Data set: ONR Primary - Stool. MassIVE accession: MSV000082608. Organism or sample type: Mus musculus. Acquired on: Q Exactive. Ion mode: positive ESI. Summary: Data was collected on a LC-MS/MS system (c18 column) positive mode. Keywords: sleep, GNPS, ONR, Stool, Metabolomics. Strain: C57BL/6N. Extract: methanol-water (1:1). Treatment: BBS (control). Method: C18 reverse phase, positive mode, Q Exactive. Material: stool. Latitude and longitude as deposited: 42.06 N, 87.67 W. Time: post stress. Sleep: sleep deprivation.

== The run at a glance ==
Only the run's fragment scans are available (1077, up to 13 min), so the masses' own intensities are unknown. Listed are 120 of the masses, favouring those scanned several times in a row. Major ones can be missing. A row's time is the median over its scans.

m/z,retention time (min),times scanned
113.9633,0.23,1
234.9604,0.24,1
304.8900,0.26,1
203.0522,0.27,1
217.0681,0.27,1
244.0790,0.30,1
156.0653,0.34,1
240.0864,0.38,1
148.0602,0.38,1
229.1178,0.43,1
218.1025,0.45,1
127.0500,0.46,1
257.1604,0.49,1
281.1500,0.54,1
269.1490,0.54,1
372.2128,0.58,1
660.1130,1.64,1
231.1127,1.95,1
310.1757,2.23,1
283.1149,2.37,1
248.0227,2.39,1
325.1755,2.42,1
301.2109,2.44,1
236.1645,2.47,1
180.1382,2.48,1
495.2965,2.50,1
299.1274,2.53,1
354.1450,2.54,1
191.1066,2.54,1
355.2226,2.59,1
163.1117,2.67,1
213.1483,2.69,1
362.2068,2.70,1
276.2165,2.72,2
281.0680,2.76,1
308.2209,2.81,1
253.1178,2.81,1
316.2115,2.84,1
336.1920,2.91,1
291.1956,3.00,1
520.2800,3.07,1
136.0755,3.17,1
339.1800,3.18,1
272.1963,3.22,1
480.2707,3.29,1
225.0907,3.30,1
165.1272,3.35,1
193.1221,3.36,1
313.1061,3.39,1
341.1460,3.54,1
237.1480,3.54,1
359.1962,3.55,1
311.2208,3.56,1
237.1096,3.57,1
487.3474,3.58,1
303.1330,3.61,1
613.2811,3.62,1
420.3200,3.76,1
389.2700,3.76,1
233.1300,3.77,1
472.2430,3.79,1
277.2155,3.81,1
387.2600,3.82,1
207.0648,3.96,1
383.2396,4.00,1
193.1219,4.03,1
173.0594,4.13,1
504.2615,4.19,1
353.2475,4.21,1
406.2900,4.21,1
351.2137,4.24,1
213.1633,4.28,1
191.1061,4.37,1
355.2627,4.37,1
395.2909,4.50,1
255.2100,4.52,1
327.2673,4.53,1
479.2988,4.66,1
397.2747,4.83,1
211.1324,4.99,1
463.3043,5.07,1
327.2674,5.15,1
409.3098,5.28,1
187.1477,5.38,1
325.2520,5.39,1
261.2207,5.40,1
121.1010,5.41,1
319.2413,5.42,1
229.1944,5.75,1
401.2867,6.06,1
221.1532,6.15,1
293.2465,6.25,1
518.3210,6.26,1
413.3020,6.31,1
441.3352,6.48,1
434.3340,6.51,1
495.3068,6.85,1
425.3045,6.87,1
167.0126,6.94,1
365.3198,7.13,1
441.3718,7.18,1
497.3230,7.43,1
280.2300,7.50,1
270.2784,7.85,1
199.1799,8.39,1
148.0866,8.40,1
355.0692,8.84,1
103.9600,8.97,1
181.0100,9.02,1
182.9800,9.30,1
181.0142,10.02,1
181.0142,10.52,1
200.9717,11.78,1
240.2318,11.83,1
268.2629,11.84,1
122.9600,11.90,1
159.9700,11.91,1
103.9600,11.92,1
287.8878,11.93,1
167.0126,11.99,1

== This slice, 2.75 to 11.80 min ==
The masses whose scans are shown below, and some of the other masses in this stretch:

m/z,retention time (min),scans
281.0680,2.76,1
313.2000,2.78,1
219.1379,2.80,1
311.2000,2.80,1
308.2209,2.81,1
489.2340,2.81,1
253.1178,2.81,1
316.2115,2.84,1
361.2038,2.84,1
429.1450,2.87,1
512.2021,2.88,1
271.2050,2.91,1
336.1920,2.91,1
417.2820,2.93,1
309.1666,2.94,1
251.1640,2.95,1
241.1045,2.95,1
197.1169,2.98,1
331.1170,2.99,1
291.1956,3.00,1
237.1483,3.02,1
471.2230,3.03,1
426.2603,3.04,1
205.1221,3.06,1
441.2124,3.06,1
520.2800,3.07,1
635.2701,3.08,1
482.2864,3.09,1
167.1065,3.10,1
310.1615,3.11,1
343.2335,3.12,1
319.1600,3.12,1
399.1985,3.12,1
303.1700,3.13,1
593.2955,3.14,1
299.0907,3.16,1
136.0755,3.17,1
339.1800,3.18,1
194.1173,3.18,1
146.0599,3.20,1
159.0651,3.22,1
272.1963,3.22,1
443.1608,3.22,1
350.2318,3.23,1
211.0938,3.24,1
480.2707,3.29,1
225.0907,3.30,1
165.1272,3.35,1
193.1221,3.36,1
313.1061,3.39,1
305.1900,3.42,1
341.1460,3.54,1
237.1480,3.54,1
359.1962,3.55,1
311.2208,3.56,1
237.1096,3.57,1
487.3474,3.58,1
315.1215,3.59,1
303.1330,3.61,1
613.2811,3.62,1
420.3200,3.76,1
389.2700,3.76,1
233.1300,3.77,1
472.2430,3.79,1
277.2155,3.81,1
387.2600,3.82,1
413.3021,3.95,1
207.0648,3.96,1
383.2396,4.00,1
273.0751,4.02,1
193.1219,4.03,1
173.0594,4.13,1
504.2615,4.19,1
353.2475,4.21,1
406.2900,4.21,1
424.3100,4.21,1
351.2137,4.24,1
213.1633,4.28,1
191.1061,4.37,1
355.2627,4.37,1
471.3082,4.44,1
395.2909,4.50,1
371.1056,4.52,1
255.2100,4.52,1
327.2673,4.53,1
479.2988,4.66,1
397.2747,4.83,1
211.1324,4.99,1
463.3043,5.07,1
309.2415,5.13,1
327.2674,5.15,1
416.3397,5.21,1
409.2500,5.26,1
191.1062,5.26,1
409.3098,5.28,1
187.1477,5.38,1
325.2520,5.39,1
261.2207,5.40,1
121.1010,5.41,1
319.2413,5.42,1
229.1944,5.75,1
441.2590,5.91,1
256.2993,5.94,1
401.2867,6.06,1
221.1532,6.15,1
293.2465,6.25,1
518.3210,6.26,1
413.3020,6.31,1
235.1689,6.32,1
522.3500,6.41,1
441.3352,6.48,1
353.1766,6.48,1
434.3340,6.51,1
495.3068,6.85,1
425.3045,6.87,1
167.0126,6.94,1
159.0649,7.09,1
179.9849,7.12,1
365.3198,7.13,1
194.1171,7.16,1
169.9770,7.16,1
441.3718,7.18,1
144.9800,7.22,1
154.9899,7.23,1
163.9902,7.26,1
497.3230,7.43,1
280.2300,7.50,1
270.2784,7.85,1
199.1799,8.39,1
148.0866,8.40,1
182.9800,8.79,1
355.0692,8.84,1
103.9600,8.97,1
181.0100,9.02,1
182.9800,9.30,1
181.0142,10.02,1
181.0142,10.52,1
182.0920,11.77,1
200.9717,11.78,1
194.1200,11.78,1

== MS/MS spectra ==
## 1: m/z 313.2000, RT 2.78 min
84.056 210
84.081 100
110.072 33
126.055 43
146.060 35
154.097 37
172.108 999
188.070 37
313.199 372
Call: Low-mass fragments fit 84.081 C5H10N+, 84.056 C3H6N3+. No confident formula. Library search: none.

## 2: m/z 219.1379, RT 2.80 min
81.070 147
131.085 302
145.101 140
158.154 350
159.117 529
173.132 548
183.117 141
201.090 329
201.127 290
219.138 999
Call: Mass differences fit H2O to 201.127, 2 H2O to 183.117, CH2O2 to 173.132, C2H4O2 to 159.117. Low-mass fragments fit 173.132 C13H17+, 159.117 C12H15+, 158.154 C9H20NO+, 131.085 C10H11+, 81.070 C6H9+. No confident formula. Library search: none.

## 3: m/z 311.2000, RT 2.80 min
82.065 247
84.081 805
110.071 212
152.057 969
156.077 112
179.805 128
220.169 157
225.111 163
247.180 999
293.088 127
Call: Low-mass fragments fit 110.071 C5H8N3+, 84.081 C5H10N+, 82.065 C5H8N+. Commonly read as 110.071 (histidine immonium), 84.081 (lysine or pipecolate immonium), though other structures fit. No confident formula. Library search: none.

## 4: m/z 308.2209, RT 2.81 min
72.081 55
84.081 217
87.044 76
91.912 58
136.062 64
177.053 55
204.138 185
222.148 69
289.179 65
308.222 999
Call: Ion C18H30NO3+, likely [M+H]+ of C18H29NO3; structure open. Confidence 0.81.
Chance of each structure: Bisoprolol, CC(C)NCC(O)COc1ccc(COCCOC(C)C)cc1 as [M+H-H2O]+: 0.16; 5-(butoxymethyl)-3-(4-piperidin-1-ylbut-2-ynyl)oxolan-2-one, CCCCOCC1CC(CC#CCN2CCCCC2)C(=O)O1 as [M+H]+: 0.05; other: 0.79

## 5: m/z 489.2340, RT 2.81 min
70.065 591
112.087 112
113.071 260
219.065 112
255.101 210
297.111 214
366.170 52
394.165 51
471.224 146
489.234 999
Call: Mass differences fit H2O to 471.224. Low-mass fragments fit 113.071 C5H9N2O+, 112.087 C5H10N3+, 70.065 C4H8N+. Commonly read as 70.065 (proline immonium), though other structures fit. Tentative formulas, best first: C24H33N4O7+, score 0.26. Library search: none.

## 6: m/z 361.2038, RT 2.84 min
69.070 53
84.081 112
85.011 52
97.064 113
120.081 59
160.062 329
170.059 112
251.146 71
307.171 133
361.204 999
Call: Low-mass fragments fit 120.081 C8H10N+, 84.081 C5H10N+, 69.070 C5H9+. Commonly read as 120.081 (phenylalanine immonium), 84.081 (lysine or pipecolate immonium), though other structures fit. No confident formula. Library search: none.

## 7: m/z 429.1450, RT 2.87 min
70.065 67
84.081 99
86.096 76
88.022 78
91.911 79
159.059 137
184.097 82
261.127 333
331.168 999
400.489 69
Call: Mass differences fit H3PO4 to 331.168. Ion C15H30N2O8PS+, likely [M+H]+ of C15H29N2O8PS; structure open. Confidence 0.88.
Chance of each structure for C15H29N2O8PS [M+H]+: butanoyl-4'-phosphopantetheine, CCCC(=O)SCCNC(=O)CCNC(=O)C(O)C(C)(C)COP(=O)(O)O: 0.48; other: 0.52

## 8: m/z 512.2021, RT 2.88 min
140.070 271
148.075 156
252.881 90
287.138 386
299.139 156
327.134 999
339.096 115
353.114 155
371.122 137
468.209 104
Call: Tentative composition C26H30N3O8+. Confidence 0.75.

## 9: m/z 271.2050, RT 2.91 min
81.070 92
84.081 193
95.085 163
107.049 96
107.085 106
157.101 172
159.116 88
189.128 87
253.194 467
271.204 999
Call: Mass differences fit H2O to 253.194. Low-mass fragments fit 157.101 C12H13+, 107.085 C8H11+, 107.049 C7H7O+, 95.085 C7H11+, 81.070 C6H9+. No confident formula. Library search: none.

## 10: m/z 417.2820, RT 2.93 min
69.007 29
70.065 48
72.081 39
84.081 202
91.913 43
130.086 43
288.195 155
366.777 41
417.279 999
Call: Low-mass fragments fit 130.086 C6H12NO2+, 84.081 C5H10N+, 72.081 C4H10N+, 70.065 C4H8N+. Commonly read as 84.081 (lysine or pipecolate immonium), 70.065 (proline immonium), though other structures fit. No confident formula. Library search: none.

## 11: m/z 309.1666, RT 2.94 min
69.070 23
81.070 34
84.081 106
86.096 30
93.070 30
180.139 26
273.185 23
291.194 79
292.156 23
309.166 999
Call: Low-mass fragments fit 93.070 C7H9+, 86.096 C5H12N+, 84.081 C5H10N+, 81.070 C6H9+, 69.070 C5H9+. Commonly read as 86.096 (leucine or isoleucine immonium), 84.081 (lysine or pipecolate immonium), though other structures fit. No confident formula. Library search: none.

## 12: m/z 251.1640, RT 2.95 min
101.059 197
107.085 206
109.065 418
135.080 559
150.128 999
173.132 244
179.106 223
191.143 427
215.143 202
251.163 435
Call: Mass differences fit 2 H2O to 215.143, C2H4O2 to 191.143. Tentative composition C15H23O3+. Confidence 0.85.
Chance of each structure for C15H22O3 [M+H]+: COC(=O)C1C=C(C)C(=O)C2CC(C)(C)CCC12: 0.21; COC(=O)C12CC=C(C)C(=O)C1CC(C)(C)CC2: 0.06; CC(=O)C1=C2C(C(C)C)CCC(C)C2(O)CC1=O: 0.04; other: 0.69

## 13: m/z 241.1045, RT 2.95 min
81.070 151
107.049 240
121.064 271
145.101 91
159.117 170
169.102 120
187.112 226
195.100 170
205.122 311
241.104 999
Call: Mass differences fit CH2O2 to 195.100. Low-mass fragments fit 169.102 C13H13+, 81.070 C6H9+. No confident formula. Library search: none.

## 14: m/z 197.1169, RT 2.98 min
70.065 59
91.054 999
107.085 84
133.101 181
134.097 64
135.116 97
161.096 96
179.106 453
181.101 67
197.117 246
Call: Mass differences fit H2O to 179.106, CH2O2 + H2O to 133.101. Tentatively Loliolide, CC1(C)CC(O)CC2(C)OC(=O)C=C12 (C11H16O3, [M+H]+). Confidence 0.58.
Chance of each structure for C11H16O3 [M+H]+: Loliolide, CC1(C)CC(O)CC2(C)OC(=O)C=C12: 0.58; 9-ethyl-8-hydroxy-4-oxatricyclo[5.2.1.02,6]decan-3-one, CCC1C(O)C2CC1C1C(=O)OCC21: 0.06; 8-ethyl-8-hydroxy-4-oxatricyclo[5.2.1.02,6]decan-3-one, CCC1(O)CC2CC1C1COC(=O)C21: 0.05; 8-ethyl-9-hydroxy-4-oxatricyclo[5.2.1.02,6]decan-3-one, CCC1C(O)C2CC1C1COC(=O)C21: 0.05; other: 0.26

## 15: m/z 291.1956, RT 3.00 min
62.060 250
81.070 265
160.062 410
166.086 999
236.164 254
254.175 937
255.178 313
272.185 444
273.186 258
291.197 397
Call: Mass differences fit H2O to 273.186. Low-mass fragments fit 81.070 C6H9+, 62.060 C2H8NO+. No confident formula. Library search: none.

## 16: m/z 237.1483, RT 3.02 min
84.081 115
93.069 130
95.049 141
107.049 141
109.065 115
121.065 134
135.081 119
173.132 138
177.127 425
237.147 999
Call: Mass differences fit C2H4O2 to 177.127, CH2O2 + H2O to 173.132. Low-mass fragments fit 173.132 C13H17+, 121.065 C8H9O+, 107.049 C7H7O+, 95.049 C6H7O+, 93.069 C7H9+. No confident formula. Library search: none.

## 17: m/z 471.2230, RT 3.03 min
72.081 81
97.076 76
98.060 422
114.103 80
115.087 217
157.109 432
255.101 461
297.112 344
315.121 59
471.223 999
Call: Low-mass fragments fit 115.087 C5H11N2O+, 114.103 C5H12N3+, 98.060 C5H8NO+, 97.076 C5H9N2+, 72.081 C4H10N+. Tentative formulas, best first: C24H31N4O6+, score 0.12. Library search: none.

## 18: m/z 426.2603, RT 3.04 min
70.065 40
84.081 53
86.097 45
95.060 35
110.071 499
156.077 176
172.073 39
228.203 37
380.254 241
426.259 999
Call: Low-mass fragments fit 156.077 C6H10N3O2+, 110.071 C5H8N3+, 86.097 C5H12N+, 84.081 C5H10N+, 70.065 C4H8N+. Commonly read as 110.071 (histidine immonium), though other structures fit. Tentative formulas, best first: C21H36N3O6+, score 0.28. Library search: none.

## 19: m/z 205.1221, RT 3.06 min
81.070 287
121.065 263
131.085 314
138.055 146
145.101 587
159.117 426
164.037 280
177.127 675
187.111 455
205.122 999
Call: Mass differences fit H2O to 187.111, CO to 177.127, CH2O2 to 159.117, C2H4O2 to 145.101. Low-mass fragments fit 159.117 C12H15+, 145.101 C11H13+, 131.085 C10H11+, 121.065 C8H9O+, 81.070 C6H9+. No confident formula. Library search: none.

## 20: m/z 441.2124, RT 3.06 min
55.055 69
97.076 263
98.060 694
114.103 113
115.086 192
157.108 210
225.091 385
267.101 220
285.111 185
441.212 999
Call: Ion C23H29N4O5+, likely [M+H]+ of C23H28N4O5; structure open. Confidence 0.76.
Chance of each structure for C23H28N4O5 [M+H]+: N=C(N)NCCCCNC(=O)C1c2cc(CCC(=O)O)ccc2OC1c1ccc(O)cc1 (in silico): 0.13; N=C(N)NCCCCNC(=O)C1C(c2ccc(O)cc2)C(C(=O)O)C1c1ccc(O)cc1 (in silico): 0.03; other: 0.84

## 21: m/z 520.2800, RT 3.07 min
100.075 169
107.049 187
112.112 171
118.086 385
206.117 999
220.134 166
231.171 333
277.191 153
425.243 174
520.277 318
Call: Tentative composition C30H38N3O5+. This scan alone may not settle the call. Confidence 0.83.

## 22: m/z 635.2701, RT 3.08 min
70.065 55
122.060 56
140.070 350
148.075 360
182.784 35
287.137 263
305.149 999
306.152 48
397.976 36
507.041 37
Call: Ion C31H41N2O12+, likely [M+H]+ of C31H40N2O12; structure open. What was isolated is the M+2 isotope of that ion. Confidence 0.76.

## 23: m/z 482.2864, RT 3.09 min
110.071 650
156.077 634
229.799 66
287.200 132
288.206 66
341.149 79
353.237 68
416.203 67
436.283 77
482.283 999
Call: Tentative composition C24H40N3O7+. This scan alone may not settle the call. Confidence 0.61.

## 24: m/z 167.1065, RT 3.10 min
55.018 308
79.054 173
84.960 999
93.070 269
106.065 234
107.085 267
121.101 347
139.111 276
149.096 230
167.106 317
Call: Mass differences fit H2O to 149.096, CO to 139.111, CH2O2 to 121.101, C2H4O2 to 107.085. The ion is C10H15O2+. Confidence 0.99.

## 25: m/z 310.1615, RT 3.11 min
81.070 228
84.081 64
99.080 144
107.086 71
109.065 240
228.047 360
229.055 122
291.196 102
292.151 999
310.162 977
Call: Mass differences fit H2O to 292.151. Ion C14H25NNaO5+, likely [M+Na]+ of C14H25NO5; structure open. Another ion of the same compound would help confirm this. Confidence 0.88.

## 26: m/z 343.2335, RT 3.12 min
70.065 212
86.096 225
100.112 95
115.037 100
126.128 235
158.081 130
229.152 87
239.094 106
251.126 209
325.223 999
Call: Mass differences fit H2O to 325.223. Low-mass fragments fit 126.128 C8H16N+, 100.112 C6H14N+, 86.096 C5H12N+, 70.065 C4H8N+. Commonly read as 86.096 (leucine or isoleucine immonium), 70.065 (proline immonium), though other structures fit. Tentative formulas, best first: C16H31N4O4+, score 0.89. The first would be C16H30N4O4 as [M+H]+. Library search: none.

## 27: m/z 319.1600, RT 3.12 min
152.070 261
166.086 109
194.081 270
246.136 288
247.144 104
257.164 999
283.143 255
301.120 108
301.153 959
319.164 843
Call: No confident formula. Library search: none.

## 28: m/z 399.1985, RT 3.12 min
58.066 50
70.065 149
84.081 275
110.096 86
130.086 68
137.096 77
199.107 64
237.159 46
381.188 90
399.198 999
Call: Mass differences fit H2O to 381.188. Low-mass fragments fit 130.086 C6H12NO2+, 110.096 C7H12N+, 84.081 C5H10N+, 70.065 C4H8N+, 58.066 C3H8N+. Commonly read as 84.081 (lysine or pipecolate immonium), 70.065 (proline immonium), though other structures fit. No confident formula. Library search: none.

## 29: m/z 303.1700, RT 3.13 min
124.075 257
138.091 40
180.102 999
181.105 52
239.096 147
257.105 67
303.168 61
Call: Tentative composition C17H23N2O3+. Confidence 0.53.

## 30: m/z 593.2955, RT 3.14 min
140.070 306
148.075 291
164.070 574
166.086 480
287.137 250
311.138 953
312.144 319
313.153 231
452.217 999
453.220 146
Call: Ion C32H41N4O7+, likely [M+H]+ of C32H40N4O7; structure open. Confidence 0.88.

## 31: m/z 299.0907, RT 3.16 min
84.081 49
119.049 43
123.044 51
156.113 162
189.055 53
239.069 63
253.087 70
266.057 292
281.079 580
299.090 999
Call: Mass differences fit H2O to 281.079, CH2O2 to 253.087, C2H4O2 to 239.069. Ion C17H15O5+, likely [M+H]+ of C17H14O5; structure open. Confidence 0.87.

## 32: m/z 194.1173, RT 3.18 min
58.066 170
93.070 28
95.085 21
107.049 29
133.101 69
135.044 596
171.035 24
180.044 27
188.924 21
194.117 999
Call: Mass differences fit C3H9N to 135.044. Tentatively (4-carboxyphenyl)methyl-trimethylazanium, C[N+](C)(C)Cc1ccc(C(=O)O)cc1 or a related isomer (C11H16NO2, [M]+). Confidence 0.52.
Chance of each structure for C11H16NO2 [M]+: (4-carboxyphenyl)methyl-trimethylazanium, C[N+](C)(C)Cc1ccc(C(=O)O)cc1: 0.48; (3-carboxyphenyl)methyl-trimethylazanium, C[N+](C)(C)Cc1cccc(C(=O)O)c1: 0.06; other: 0.46

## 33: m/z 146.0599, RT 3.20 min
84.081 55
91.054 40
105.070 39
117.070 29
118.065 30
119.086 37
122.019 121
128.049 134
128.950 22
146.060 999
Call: Mass differences fit H2O to 128.049, CO to 118.065. The ion is C9H8NO+.

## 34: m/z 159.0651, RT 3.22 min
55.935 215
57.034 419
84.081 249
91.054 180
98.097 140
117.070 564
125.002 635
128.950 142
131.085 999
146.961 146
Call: Low-mass fragments fit 91.054 C7H7+, 57.034 C3H5O+. Commonly read as 91.054 (benzyl or tropylium), though other structures fit. No confident formula. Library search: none.

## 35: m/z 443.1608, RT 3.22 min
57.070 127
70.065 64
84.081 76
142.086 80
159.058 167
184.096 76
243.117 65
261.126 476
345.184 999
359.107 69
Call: Mass differences fit H3PO4 to 345.184. Ion C16H32N2O8PS+, likely [M+H]+ of C16H31N2O8PS; structure open. Confidence 0.89.
Chance of each structure for C16H31N2O8PS [M+H]+: CCCCC(=O)SCCNC(=O)CCNC(=O)C(O)C(C)(C)COP(=O)(O)O (in silico): 0.13; CC(C)CC(=O)SCCNC(=O)CCNC(=O)C(O)C(C)(C)COP(=O)(O)O (in silico): 0.06; other: 0.81

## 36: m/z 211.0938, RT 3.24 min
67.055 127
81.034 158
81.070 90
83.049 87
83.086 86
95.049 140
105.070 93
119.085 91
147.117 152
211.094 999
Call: Ion C9H16NaO4+, likely [M+Na]+ of C9H16O4; structure open. This scan alone may not settle the call. Confidence 0.89.
Chance of each structure for C9H16O4 [M+Na]+: Azelaic acid, O=C(O)CCCCCCCC(=O)O: 0.07; Suberic acid monomethyl ester, COC(=O)CCCCCCC(=O)O: 0.03; other: 0.90

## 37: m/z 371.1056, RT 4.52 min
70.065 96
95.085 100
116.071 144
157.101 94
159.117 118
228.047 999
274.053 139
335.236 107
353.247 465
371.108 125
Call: Tentative composition C19H19N2O4S+. Confidence 0.75.

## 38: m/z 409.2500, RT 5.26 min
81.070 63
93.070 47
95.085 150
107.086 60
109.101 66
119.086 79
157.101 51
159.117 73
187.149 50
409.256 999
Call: Low-mass fragments fit 159.117 C12H15+, 119.086 C9H11+, 109.101 C8H13+, 95.085 C7H11+, 81.070 C6H9+. Tentative formulas, best first: C30H33O+, score 0.11. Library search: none.

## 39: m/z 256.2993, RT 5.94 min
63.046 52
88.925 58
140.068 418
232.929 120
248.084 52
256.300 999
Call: Tentative composition C17H38N+.

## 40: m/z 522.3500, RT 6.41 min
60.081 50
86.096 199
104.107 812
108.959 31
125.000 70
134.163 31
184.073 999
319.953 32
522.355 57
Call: Low-mass fragments fit 104.107 C5H14NO+, 86.096 C5H12N+. Commonly read as 104.107 (choline), though other structures fit. Tentative formulas, best first: C26H49N3NaO6+, score 0.23. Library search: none.

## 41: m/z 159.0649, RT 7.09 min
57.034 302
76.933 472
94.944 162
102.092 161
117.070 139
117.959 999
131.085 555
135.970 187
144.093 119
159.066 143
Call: Reads as inorganic or metal-containing ion. This scan alone may not settle the call. Confidence 0.78.

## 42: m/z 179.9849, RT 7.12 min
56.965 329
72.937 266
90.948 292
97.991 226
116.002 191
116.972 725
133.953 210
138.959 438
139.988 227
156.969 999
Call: Reads as iron adduct ion (FeC5H6N3O+). Confidence 0.94.

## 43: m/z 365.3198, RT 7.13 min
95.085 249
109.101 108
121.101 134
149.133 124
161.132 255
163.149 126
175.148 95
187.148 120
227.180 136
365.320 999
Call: Tentative composition C27H41+. Confidence 0.80.

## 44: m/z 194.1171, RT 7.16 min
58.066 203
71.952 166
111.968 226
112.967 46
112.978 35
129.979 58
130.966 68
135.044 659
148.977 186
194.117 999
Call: Mass differences fit C3H9N to 135.044. Tentatively (4-carboxyphenyl)methyl-trimethylazanium, C[N+](C)(C)Cc1ccc(C(=O)O)cc1 (C11H16NO2, [M]+). Confidence 0.52.
Chance of each structure for C11H16NO2 [M]+: (4-carboxyphenyl)methyl-trimethylazanium, C[N+](C)(C)Cc1ccc(C(=O)O)cc1: 0.52; other: 0.48

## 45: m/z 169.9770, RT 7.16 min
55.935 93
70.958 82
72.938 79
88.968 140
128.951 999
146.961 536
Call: Reads as inorganic or metal-containing ion. Confidence 0.80.

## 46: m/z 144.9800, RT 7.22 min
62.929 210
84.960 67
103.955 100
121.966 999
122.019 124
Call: Reads as inorganic or metal-containing ion. Confidence 0.80.

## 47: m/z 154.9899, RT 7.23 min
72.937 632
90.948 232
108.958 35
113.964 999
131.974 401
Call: Reads as inorganic or metal-containing ion. Confidence 0.80.

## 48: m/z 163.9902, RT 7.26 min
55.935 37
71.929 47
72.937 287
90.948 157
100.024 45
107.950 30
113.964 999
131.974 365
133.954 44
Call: Reads as inorganic or metal-containing ion. Confidence 0.80.

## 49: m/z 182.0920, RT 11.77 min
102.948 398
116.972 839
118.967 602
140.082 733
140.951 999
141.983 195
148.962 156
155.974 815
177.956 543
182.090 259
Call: Mass differences fit C2H2O to 140.082. Tentative composition C8H12N3O2+. The call may need more than this one scan. Much of the strong signal is not assigned to this ion.

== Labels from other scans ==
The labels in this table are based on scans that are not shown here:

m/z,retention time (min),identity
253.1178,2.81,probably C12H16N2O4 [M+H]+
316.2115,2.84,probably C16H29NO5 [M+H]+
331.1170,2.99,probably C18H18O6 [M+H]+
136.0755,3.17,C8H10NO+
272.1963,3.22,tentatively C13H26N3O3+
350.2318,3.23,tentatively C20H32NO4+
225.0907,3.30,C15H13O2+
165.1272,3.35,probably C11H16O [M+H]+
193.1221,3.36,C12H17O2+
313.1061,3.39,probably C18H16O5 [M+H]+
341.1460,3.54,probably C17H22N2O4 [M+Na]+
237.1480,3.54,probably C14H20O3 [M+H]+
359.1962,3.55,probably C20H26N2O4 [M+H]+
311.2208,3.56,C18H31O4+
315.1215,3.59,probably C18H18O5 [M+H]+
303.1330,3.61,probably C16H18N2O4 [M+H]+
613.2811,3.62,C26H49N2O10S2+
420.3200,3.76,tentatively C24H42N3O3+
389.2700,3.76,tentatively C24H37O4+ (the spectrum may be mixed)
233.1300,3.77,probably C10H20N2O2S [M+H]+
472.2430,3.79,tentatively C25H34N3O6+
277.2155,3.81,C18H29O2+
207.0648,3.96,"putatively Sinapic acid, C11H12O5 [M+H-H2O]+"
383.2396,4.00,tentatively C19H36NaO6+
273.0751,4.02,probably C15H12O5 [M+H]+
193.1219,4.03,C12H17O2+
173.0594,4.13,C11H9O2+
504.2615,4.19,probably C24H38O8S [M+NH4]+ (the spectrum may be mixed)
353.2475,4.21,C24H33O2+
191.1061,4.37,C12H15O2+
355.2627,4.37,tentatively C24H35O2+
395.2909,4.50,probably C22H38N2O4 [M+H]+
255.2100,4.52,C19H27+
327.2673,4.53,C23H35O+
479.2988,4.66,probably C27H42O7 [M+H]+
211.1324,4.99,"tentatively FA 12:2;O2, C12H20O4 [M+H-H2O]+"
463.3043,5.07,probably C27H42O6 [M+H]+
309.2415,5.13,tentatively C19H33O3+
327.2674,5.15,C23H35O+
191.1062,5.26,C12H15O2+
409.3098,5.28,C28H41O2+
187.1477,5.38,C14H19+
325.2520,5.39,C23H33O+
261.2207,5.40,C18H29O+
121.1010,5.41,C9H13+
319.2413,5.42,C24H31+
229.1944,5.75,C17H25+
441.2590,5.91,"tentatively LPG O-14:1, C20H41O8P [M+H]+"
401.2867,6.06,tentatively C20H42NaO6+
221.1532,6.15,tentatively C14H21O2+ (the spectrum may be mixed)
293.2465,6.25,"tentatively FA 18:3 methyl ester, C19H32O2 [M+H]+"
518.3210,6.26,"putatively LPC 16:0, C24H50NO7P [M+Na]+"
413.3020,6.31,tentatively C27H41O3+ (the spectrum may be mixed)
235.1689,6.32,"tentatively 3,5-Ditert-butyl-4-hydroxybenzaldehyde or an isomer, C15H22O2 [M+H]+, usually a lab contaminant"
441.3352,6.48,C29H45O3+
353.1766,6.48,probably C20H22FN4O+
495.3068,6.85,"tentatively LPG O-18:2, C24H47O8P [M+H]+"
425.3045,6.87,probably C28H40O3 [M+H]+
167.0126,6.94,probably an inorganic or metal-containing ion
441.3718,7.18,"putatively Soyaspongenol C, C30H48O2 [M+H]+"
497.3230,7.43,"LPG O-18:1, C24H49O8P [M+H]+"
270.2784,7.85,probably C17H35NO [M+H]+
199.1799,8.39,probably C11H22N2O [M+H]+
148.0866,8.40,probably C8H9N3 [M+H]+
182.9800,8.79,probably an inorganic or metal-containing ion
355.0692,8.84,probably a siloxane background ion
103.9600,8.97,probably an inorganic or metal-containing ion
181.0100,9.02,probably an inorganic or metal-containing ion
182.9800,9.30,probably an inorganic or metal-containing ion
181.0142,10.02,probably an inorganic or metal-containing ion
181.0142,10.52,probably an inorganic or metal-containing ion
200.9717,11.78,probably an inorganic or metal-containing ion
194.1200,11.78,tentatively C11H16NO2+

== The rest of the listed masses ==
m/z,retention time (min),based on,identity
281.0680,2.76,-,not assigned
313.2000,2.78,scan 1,not assigned
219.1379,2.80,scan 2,not assigned
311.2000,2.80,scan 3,not assigned
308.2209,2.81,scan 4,probably C18H29NO3 [M+H]+
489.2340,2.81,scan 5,not assigned
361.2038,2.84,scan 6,not assigned
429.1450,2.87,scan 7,probably C15H29N2O8PS [M+H]+
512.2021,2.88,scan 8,tentatively C26H30N3O8+
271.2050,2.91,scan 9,not assigned
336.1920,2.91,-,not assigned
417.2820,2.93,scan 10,not assigned
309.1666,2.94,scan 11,not assigned
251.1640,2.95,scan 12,tentatively C15H23O3+
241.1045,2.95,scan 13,not assigned
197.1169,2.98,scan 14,"tentatively Loliolide, C11H16O3 [M+H]+"
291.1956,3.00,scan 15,not assigned
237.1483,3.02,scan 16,not assigned
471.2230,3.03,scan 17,not assigned
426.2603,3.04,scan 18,not assigned
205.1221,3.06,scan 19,not assigned
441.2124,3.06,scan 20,probably C23H28N4O5 [M+H]+
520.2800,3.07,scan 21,tentatively C30H38N3O5+
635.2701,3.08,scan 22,perhaps an isotope peak of C31H41N2O12+
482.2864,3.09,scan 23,tentatively C24H40N3O7+
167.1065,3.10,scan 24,C10H15O2+
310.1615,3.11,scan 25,probably C14H25NO5 [M+Na]+
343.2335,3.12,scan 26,not assigned
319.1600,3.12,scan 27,not assigned
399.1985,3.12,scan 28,not assigned
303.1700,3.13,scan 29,tentatively C17H23N2O3+
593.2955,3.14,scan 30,probably C32H40N4O7 [M+H]+
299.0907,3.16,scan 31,probably C17H14O5 [M+H]+
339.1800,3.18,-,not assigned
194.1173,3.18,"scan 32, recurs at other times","tentatively (4-carboxyphenyl)methyl-trimethylazanium or an isomer, C11H16NO2 [M]+, usually a lab contaminant (perhaps background, or a peak's tail)"
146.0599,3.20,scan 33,probably C9H8NO+
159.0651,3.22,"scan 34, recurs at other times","not assigned (perhaps background, or a peak's tail)"
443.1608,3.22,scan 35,probably C16H31N2O8PS [M+H]+
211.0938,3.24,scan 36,probably C9H16O4 [M+Na]+
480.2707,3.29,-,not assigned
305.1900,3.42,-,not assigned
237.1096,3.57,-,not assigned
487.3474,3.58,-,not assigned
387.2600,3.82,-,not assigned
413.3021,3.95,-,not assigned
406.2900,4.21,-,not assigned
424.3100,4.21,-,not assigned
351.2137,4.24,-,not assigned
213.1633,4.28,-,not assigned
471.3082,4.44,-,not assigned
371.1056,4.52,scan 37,tentatively C19H19N2O4S+
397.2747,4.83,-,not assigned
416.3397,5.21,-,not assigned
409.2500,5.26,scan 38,not assigned
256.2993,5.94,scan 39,tentatively C17H38N+
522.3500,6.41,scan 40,not assigned
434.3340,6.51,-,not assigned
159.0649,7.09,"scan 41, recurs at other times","probably an inorganic or metal-containing ion (perhaps background, or a peak's tail)"
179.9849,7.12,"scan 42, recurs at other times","probably an iron adduct ion (perhaps background, or a peak's tail)"
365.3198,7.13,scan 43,tentatively C27H41+
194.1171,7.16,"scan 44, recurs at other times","tentatively (4-carboxyphenyl)methyl-trimethylazanium, C11H16NO2 [M]+, usually a lab contaminant (perhaps background, or a peak's tail)"
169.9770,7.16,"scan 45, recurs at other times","probably an inorganic or metal-containing ion (perhaps background, or a peak's tail)"
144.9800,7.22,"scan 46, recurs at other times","probably an inorganic or metal-containing ion (perhaps background, or a peak's tail)"
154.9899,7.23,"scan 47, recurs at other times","probably an inorganic or metal-containing ion (perhaps background, or a peak's tail)"
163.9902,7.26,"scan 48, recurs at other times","probably an inorganic or metal-containing ion (perhaps background, or a peak's tail)"
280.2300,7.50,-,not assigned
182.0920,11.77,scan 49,tentatively C8H12N3O2+ (the spectrum may be mixed)